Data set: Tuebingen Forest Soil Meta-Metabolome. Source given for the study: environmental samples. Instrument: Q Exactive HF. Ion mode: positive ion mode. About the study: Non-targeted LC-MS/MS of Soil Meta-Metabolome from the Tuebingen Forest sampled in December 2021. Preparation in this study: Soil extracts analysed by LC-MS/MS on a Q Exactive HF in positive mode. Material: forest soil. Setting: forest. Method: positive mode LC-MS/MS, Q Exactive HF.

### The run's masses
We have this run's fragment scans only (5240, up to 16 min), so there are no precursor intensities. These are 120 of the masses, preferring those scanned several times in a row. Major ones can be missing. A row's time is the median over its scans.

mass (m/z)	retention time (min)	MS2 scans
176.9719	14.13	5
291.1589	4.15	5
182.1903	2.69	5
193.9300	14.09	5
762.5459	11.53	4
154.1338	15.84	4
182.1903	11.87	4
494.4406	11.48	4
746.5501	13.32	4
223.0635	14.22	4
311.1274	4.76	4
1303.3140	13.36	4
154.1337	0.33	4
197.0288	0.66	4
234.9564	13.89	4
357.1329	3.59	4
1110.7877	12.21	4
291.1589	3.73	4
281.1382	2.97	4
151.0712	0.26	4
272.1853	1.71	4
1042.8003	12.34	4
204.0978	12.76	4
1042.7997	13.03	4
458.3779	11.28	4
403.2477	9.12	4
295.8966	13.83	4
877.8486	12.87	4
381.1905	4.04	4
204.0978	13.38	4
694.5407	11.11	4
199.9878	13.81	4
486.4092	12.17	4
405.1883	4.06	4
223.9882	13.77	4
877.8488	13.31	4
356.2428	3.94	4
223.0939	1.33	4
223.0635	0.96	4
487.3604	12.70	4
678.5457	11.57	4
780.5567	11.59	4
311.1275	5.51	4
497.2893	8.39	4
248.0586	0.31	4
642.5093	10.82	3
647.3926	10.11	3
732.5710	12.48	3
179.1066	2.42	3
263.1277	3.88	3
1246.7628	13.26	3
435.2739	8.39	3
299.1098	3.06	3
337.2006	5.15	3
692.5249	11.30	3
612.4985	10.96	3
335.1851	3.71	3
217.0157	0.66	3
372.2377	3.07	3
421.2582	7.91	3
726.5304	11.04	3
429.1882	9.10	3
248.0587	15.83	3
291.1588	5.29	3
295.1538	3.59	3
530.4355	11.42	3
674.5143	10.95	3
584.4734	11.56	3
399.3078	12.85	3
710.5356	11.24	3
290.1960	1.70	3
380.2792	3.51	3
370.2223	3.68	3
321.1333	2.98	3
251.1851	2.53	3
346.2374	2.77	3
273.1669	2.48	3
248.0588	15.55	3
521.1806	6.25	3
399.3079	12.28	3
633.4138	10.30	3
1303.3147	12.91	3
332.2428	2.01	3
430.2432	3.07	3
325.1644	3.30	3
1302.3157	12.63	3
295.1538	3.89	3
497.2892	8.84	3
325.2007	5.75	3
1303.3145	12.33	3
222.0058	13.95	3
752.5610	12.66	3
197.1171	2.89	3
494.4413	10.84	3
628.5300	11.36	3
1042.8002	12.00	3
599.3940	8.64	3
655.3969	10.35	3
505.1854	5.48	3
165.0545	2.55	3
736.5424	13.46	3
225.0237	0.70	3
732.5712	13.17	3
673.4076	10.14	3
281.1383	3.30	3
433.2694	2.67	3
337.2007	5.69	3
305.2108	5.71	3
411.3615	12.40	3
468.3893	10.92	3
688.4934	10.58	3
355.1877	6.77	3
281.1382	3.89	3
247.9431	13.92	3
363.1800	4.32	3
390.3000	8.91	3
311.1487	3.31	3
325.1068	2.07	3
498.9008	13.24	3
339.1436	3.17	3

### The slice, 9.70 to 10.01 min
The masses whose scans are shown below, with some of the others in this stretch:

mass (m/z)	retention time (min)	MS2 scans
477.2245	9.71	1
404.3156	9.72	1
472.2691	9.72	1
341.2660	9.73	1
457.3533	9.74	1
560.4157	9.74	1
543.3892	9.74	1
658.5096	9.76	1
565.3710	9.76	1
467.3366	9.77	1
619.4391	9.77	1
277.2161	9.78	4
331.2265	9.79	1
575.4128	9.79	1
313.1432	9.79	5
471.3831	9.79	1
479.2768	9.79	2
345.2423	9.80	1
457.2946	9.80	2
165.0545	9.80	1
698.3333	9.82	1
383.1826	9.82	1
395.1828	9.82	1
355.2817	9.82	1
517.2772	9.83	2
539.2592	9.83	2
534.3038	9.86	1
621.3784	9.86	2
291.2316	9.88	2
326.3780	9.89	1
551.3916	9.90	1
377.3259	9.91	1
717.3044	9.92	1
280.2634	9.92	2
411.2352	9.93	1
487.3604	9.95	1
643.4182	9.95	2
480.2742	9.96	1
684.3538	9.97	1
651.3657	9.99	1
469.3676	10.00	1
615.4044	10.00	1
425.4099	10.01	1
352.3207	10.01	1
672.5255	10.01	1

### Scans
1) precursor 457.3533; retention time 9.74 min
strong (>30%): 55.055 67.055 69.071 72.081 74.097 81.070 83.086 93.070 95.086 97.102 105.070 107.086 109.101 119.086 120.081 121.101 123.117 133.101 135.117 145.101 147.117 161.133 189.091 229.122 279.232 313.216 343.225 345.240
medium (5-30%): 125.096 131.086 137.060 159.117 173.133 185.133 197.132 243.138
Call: By mass alone: 161.133 C12H17+, 125.096 C8H13O+, 123.117 C9H15+, 120.081 C8H10N+, 119.086 C9H11+, 109.101 C8H13+, 107.086 C8H11+, 105.070 C8H9+, 97.102 C7H13+, 95.086 C7H11+, 93.070 C7H9+, 83.086 C6H11+, 81.070 C6H9+. Possible markers: 120.081 (phenylalanine immonium).

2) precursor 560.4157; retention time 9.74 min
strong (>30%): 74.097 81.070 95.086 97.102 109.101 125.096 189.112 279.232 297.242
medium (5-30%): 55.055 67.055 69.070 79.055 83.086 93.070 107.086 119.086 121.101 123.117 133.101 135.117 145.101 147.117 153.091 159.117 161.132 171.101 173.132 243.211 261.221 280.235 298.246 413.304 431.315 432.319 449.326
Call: Tentative composition C30H58NO8+. This spectrum alone may not be enough to confirm it.
Peaks: 449.326 = C27H45O5+; 431.315 = C27H43O4+; 297.242 = C18H33O3+; 279.232 = C18H31O2+; 261.221 = C18H29O+; 243.211 = C18H27+; 189.112 = C9H17O4+; 171.101 = C9H15O3+; 161.132 = C12H17+; 153.091 = C9H13O2+; 125.096 = C8H13O+; 123.117 = C9H15+; 119.086 = C9H11+; 109.101 = C8H13+; 107.086 = C8H11+; 97.102 = C7H13+; 95.086 = C7H11+; 93.070 = C7H9+; 83.086 = C6H11+; 81.070 = C6H9+; 79.055 = C6H7+; 69.070 = C5H9+; 67.055 = C5H7+; 55.055 = C4H7+

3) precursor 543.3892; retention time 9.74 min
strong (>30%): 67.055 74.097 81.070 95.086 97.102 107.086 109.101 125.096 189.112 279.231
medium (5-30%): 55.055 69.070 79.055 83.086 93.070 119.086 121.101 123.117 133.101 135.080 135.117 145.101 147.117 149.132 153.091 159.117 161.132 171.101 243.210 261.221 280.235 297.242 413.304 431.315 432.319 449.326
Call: Tentative composition C30H55O8+.
Peaks: 449.326 = C27H45O5+; 431.315 = C27H43O4+; 413.304 = C27H41O3+; 297.242 = C18H33O3+; 279.231 = C18H31O2+; 261.221 = C18H29O+; 243.210 = C18H27+; 189.112 = C9H17O4+; 171.101 = C9H15O3+; 161.132 = C12H17+; 153.091 = C9H13O2+; 149.132 = C11H17+; 135.080 = C9H11O+; 125.096 = C8H13O+; 123.117 = C9H15+; 119.086 = C9H11+; 109.101 = C8H13+; 107.086 = C8H11+; 97.102 = C7H13+; 95.086 = C7H11+; 93.070 = C7H9+; 83.086 = C6H11+; 81.070 = C6H9+; 79.055 = C6H7+; 69.070 = C5H9+; 67.055 = C5H7+; 55.055 = C4H7+

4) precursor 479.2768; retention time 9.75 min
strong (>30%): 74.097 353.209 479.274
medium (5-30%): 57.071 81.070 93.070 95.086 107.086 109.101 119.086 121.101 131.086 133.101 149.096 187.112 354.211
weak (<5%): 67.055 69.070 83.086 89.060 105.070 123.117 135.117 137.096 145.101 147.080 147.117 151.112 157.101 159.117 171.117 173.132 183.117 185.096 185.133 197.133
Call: By mass alone: 151.112 C10H15O+, 137.096 C9H13O+, 123.117 C9H15+, 119.086 C9H11+, 109.101 C8H13+, 107.086 C8H11+, 105.070 C8H9+, 95.086 C7H11+, 93.070 C7H9+, 89.060 C4H9O2+, 83.086 C6H11+, 81.070 C6H9+.

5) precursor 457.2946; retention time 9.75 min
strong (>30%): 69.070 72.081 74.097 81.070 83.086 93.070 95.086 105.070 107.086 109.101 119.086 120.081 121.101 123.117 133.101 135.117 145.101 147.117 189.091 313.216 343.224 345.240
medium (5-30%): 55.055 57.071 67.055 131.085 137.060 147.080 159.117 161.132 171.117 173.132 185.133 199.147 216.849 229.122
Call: By mass alone: 161.132 C12H17+, 123.117 C9H15+, 120.081 C8H10N+, 119.086 C9H11+, 109.101 C8H13+, 107.086 C8H11+, 105.070 C8H9+, 95.086 C7H11+, 93.070 C7H9+, 83.086 C6H11+, 81.070 C6H9+. Possible markers: 120.081 (phenylalanine immonium).

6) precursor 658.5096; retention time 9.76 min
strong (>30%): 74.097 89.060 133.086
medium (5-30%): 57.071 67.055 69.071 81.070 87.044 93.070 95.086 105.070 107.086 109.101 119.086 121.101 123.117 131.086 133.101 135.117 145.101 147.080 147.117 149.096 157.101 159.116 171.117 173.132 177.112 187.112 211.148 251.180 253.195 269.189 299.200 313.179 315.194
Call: Tentative composition C33H72NO11+. This scan alone may not settle the call.
Peaks: 313.179 = C20H25O3+; 269.189 = C19H25O+; 253.195 = C19H25+; 251.180 = C19H23+; 211.148 = C16H19+; 187.112 = C13H15O+; 177.112 = C8H17O4+; 123.117 = C9H15+; 119.086 = C9H11+; 109.101 = C8H13+; 107.086 = C8H11+; 105.070 = C8H9+; 95.086 = C7H11+; 93.070 = C7H9+; 89.060 = C4H9O2+; 87.044 = C4H7O2+; 81.070 = C6H9+; 69.071 = C5H9+; 67.055 = C5H7+; 57.071 = C4H9+

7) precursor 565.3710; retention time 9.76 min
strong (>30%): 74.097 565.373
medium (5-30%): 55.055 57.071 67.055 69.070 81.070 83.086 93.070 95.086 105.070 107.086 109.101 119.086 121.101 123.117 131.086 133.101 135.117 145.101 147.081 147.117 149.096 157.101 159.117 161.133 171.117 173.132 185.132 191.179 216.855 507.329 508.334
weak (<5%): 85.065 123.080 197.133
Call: By mass alone: 161.133 C12H17+, 123.117 C9H15+, 123.080 C8H11O+, 119.086 C9H11+, 109.101 C8H13+, 107.086 C8H11+, 105.070 C8H9+, 95.086 C7H11+, 93.070 C7H9+, 85.065 C5H9O+, 83.086 C6H11+, 81.070 C6H9+.

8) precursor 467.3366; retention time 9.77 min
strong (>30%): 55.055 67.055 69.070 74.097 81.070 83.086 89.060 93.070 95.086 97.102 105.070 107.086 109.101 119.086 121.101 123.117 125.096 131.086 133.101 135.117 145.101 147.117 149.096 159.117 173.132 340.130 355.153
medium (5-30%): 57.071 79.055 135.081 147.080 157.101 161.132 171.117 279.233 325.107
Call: By mass alone: 161.132 C12H17+, 135.081 C9H11O+, 125.096 C8H13O+, 123.117 C9H15+, 119.086 C9H11+, 109.101 C8H13+, 107.086 C8H11+, 105.070 C8H9+, 97.102 C7H13+, 95.086 C7H11+, 93.070 C7H9+, 89.060 C4H9O2+, 83.086 C6H11+, 79.055 C6H7+. Possible markers: 89.060 (polyethylene glycol unit).

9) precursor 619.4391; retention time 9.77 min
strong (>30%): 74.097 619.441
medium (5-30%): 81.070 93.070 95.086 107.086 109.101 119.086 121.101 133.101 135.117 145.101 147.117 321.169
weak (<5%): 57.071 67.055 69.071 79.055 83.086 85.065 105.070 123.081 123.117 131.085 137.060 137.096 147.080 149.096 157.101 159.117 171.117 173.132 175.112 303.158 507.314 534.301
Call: Tentative composition C31H64NaO10+. Another ion of the same compound would help confirm this.
Peaks: 619.441 = precursor; 507.314 = C23H48NaO10+; 175.112 = C12H15O+; 137.096 = C9H13O+; 137.060 = C8H9O2+; 123.117 = C9H15+; 123.081 = C8H11O+; 119.086 = C9H11+; 109.101 = C8H13+; 107.086 = C8H11+; 105.070 = C8H9+; 95.086 = C7H11+; 93.070 = C7H9+; 85.065 = C5H9O+; 83.086 = C6H11+; 81.070 = C6H9+; 79.055 = C6H7+; 69.071 = C5H9+; 67.055 = C5H7+; 57.071 = C4H9+

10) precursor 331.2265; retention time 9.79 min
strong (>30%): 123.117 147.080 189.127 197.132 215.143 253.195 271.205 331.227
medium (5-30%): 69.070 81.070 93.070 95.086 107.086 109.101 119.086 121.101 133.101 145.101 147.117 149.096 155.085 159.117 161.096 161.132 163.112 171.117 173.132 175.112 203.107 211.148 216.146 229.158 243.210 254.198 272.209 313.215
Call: Composition C21H31O3+; not identified further. Class: Prenol lipids.
Peaks: 331.227 = precursor; 271.205 = C19H27O+; 253.195 = C19H25+; 243.210 = C18H27+; 229.158 = C16H21O+; 215.143 = C15H19O+; 211.148 = C16H19+; 203.107 = C13H15O2+; 197.132 = C15H17+; 189.127 = C13H17O+; 175.112 = C12H15O+; 163.112 = C11H15O+; 161.132 = C12H17+; 161.096 = C11H13O+; 155.085 = C12H11+; 123.117 = C9H15+; 119.086 = C9H11+; 109.101 = C8H13+; 107.086 = C8H11+; 95.086 = C7H11+; 93.070 = C7H9+; 81.070 = C6H9+; 69.070 = C5H9+

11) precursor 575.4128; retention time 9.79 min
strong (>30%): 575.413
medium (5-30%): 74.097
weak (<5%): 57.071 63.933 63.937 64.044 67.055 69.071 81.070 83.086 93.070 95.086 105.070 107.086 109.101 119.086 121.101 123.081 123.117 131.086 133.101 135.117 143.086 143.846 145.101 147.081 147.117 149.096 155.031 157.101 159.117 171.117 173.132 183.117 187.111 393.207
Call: Tentative composition C29H60NaO9+. Another ion of the same compound would help confirm this.

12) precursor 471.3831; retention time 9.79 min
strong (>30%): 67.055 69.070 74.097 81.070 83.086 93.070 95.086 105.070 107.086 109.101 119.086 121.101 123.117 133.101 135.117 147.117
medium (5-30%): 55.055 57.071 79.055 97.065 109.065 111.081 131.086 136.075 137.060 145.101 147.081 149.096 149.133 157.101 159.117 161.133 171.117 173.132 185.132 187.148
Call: Composition C31H51O3+; not identified further. Class: Prenol lipids.
Peaks: 187.148 = C14H19+; 185.132 = C14H17+; 161.133 = C12H17+; 149.133 = C11H17+; 137.060 = C8H9O2+; 123.117 = C9H15+; 119.086 = C9H11+; 111.081 = C7H11O+; 109.101 = C8H13+; 109.065 = C7H9O+; 107.086 = C8H11+; 105.070 = C8H9+; 97.065 = C6H9O+; 95.086 = C7H11+; 93.070 = C7H9+; 83.086 = C6H11+; 81.070 = C6H9+; 79.055 = C6H7+; 69.070 = C5H9+; 67.055 = C5H7+; 57.071 = C4H9+; 55.055 = C4H7+

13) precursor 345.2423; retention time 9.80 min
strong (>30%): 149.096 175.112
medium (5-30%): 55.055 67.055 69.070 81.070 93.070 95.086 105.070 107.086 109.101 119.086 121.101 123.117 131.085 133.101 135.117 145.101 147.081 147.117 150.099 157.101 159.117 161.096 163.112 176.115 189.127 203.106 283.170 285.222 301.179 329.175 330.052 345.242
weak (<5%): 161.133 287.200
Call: Composition C22H33O3+; not identified further.
Peaks: 345.242 = precursor; 287.200 = C19H27O2+; 285.222 = C20H29O+; 283.170 = C19H23O2+; 203.106 = C13H15O2+; 189.127 = C13H17O+; 175.112 = C12H15O+; 163.112 = C11H15O+; 161.133 = C12H17+; 161.096 = C11H13O+; 123.117 = C9H15+; 119.086 = C9H11+; 109.101 = C8H13+; 107.086 = C8H11+; 105.070 = C8H9+; 95.086 = C7H11+; 93.070 = C7H9+; 81.070 = C6H9+; 69.070 = C5H9+; 67.055 = C5H7+; 55.055 = C4H7+

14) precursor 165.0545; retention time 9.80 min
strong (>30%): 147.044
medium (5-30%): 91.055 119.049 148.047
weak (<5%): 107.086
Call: Composition C9H9O3+; not identified further. Class: Cinnamic acids and derivatives.
Peaks: 147.044 = C9H7O2+; 119.049 = C8H7O+; 91.055 = C7H7+

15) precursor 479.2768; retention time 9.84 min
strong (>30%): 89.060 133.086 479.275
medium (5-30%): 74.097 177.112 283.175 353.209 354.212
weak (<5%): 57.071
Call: Composition C28H40NaO5+; not identified further. Another ion of the same compound would help confirm this.
Peaks: 479.275 = precursor; 353.209 = C21H30NaO3+

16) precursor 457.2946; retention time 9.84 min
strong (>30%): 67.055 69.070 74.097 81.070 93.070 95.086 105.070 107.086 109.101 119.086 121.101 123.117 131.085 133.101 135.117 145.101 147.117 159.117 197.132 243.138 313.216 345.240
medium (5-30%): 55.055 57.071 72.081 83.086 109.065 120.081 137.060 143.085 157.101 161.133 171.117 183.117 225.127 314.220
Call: By mass alone: 161.133 C12H17+, 123.117 C9H15+, 120.081 C8H10N+, 119.086 C9H11+, 109.101 C8H13+, 109.065 C7H9O+, 107.086 C8H11+, 105.070 C8H9+, 95.086 C7H11+, 93.070 C7H9+, 83.086 C6H11+, 81.070 C6H9+. Possible markers: 120.081 (phenylalanine immonium).

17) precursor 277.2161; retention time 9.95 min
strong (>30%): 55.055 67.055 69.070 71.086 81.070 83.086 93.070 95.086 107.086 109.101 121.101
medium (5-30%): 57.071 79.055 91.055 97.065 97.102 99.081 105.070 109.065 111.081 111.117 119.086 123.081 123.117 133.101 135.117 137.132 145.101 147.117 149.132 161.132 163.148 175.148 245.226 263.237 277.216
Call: Composition C18H29O2+; not identified further. Class: Fatty Acyls.
Peaks: 277.216 = precursor; 175.148 = C13H19+; 163.148 = C12H19+; 161.132 = C12H17+; 149.132 = C11H17+; 137.132 = C10H17+; 123.117 = C9H15+; 123.081 = C8H11O+; 119.086 = C9H11+; 111.117 = C8H15+; 111.081 = C7H11O+; 109.101 = C8H13+; 109.065 = C7H9O+; 107.086 = C8H11+; 105.070 = C8H9+; 99.081 = C6H11O+; 97.102 = C7H13+; 97.065 = C6H9O+; 95.086 = C7H11+; 93.070 = C7H9+; 91.055 = C7H7+; 83.086 = C6H11+; 81.070 = C6H9+; 79.055 = C6H7+; 71.086 = C5H11+; 69.070 = C5H9+; 67.055 = C5H7+; 57.071 = C4H9+; 55.055 = C4H7+

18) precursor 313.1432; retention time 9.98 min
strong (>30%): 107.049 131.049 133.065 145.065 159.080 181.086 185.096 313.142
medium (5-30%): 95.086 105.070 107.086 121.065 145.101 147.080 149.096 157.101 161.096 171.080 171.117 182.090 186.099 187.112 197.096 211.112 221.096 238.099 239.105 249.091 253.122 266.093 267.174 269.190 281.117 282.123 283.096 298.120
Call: Composition C19H21O4+; not identified further.
Peaks: 313.142 = precursor; 298.120 = C18H18O4+•; 283.096 = C17H15O4+; 281.117 = C18H17O3+; 253.122 = C17H17O2+; 249.091 = C17H13O2+; 238.099 = C16H14O2+•; 221.096 = C16H13O+; 211.112 = C15H15O+; 197.096 = C14H13O+; 187.112 = C13H15O+; 185.096 = C13H13O+; 181.086 = C10H13O3+; 171.080 = C12H11O+; 161.096 = C11H13O+; 159.080 = C11H11O+; 145.065 = C10H9O+; 133.065 = C9H9O+; 131.049 = C9H7O+; 121.065 = C8H9O+; 107.086 = C8H11+; 107.049 = C7H7O+; 105.070 = C8H9+; 95.086 = C7H11+

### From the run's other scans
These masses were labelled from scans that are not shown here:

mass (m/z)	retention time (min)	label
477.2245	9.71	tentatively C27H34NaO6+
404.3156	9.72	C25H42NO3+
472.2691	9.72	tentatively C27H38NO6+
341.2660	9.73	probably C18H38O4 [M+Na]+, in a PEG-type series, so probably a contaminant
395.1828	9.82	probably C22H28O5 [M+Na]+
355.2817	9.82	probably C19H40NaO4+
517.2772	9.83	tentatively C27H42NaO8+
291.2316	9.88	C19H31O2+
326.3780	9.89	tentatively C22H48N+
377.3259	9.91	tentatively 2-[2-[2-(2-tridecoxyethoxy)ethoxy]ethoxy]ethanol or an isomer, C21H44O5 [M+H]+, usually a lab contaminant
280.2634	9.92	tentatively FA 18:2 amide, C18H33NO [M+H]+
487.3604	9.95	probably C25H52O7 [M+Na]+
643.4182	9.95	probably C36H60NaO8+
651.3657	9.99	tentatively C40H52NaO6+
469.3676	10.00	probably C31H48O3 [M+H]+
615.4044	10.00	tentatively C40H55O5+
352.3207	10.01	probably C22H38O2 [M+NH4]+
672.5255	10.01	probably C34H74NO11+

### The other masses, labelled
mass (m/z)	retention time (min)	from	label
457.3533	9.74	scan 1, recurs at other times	not assigned (perhaps background, or a peak's tail)
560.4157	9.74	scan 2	tentatively C30H58NO8+
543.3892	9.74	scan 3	tentatively C30H55O8+
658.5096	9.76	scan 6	tentatively C33H72NO11+
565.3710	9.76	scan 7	not assigned
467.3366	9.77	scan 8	not assigned
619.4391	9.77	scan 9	tentatively C31H64NaO10+
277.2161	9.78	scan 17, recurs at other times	C18H29O2+ (perhaps background, or a peak's tail)
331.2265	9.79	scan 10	C21H31O3+
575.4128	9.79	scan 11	tentatively C29H60NaO9+
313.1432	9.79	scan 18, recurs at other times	C19H21O4+ (perhaps background, or a peak's tail)
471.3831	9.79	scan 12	C31H51O3+
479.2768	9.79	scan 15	probably C28H40NaO5+
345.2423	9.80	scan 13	C22H33O3+
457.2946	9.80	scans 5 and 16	not assigned
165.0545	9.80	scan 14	C9H9O3+
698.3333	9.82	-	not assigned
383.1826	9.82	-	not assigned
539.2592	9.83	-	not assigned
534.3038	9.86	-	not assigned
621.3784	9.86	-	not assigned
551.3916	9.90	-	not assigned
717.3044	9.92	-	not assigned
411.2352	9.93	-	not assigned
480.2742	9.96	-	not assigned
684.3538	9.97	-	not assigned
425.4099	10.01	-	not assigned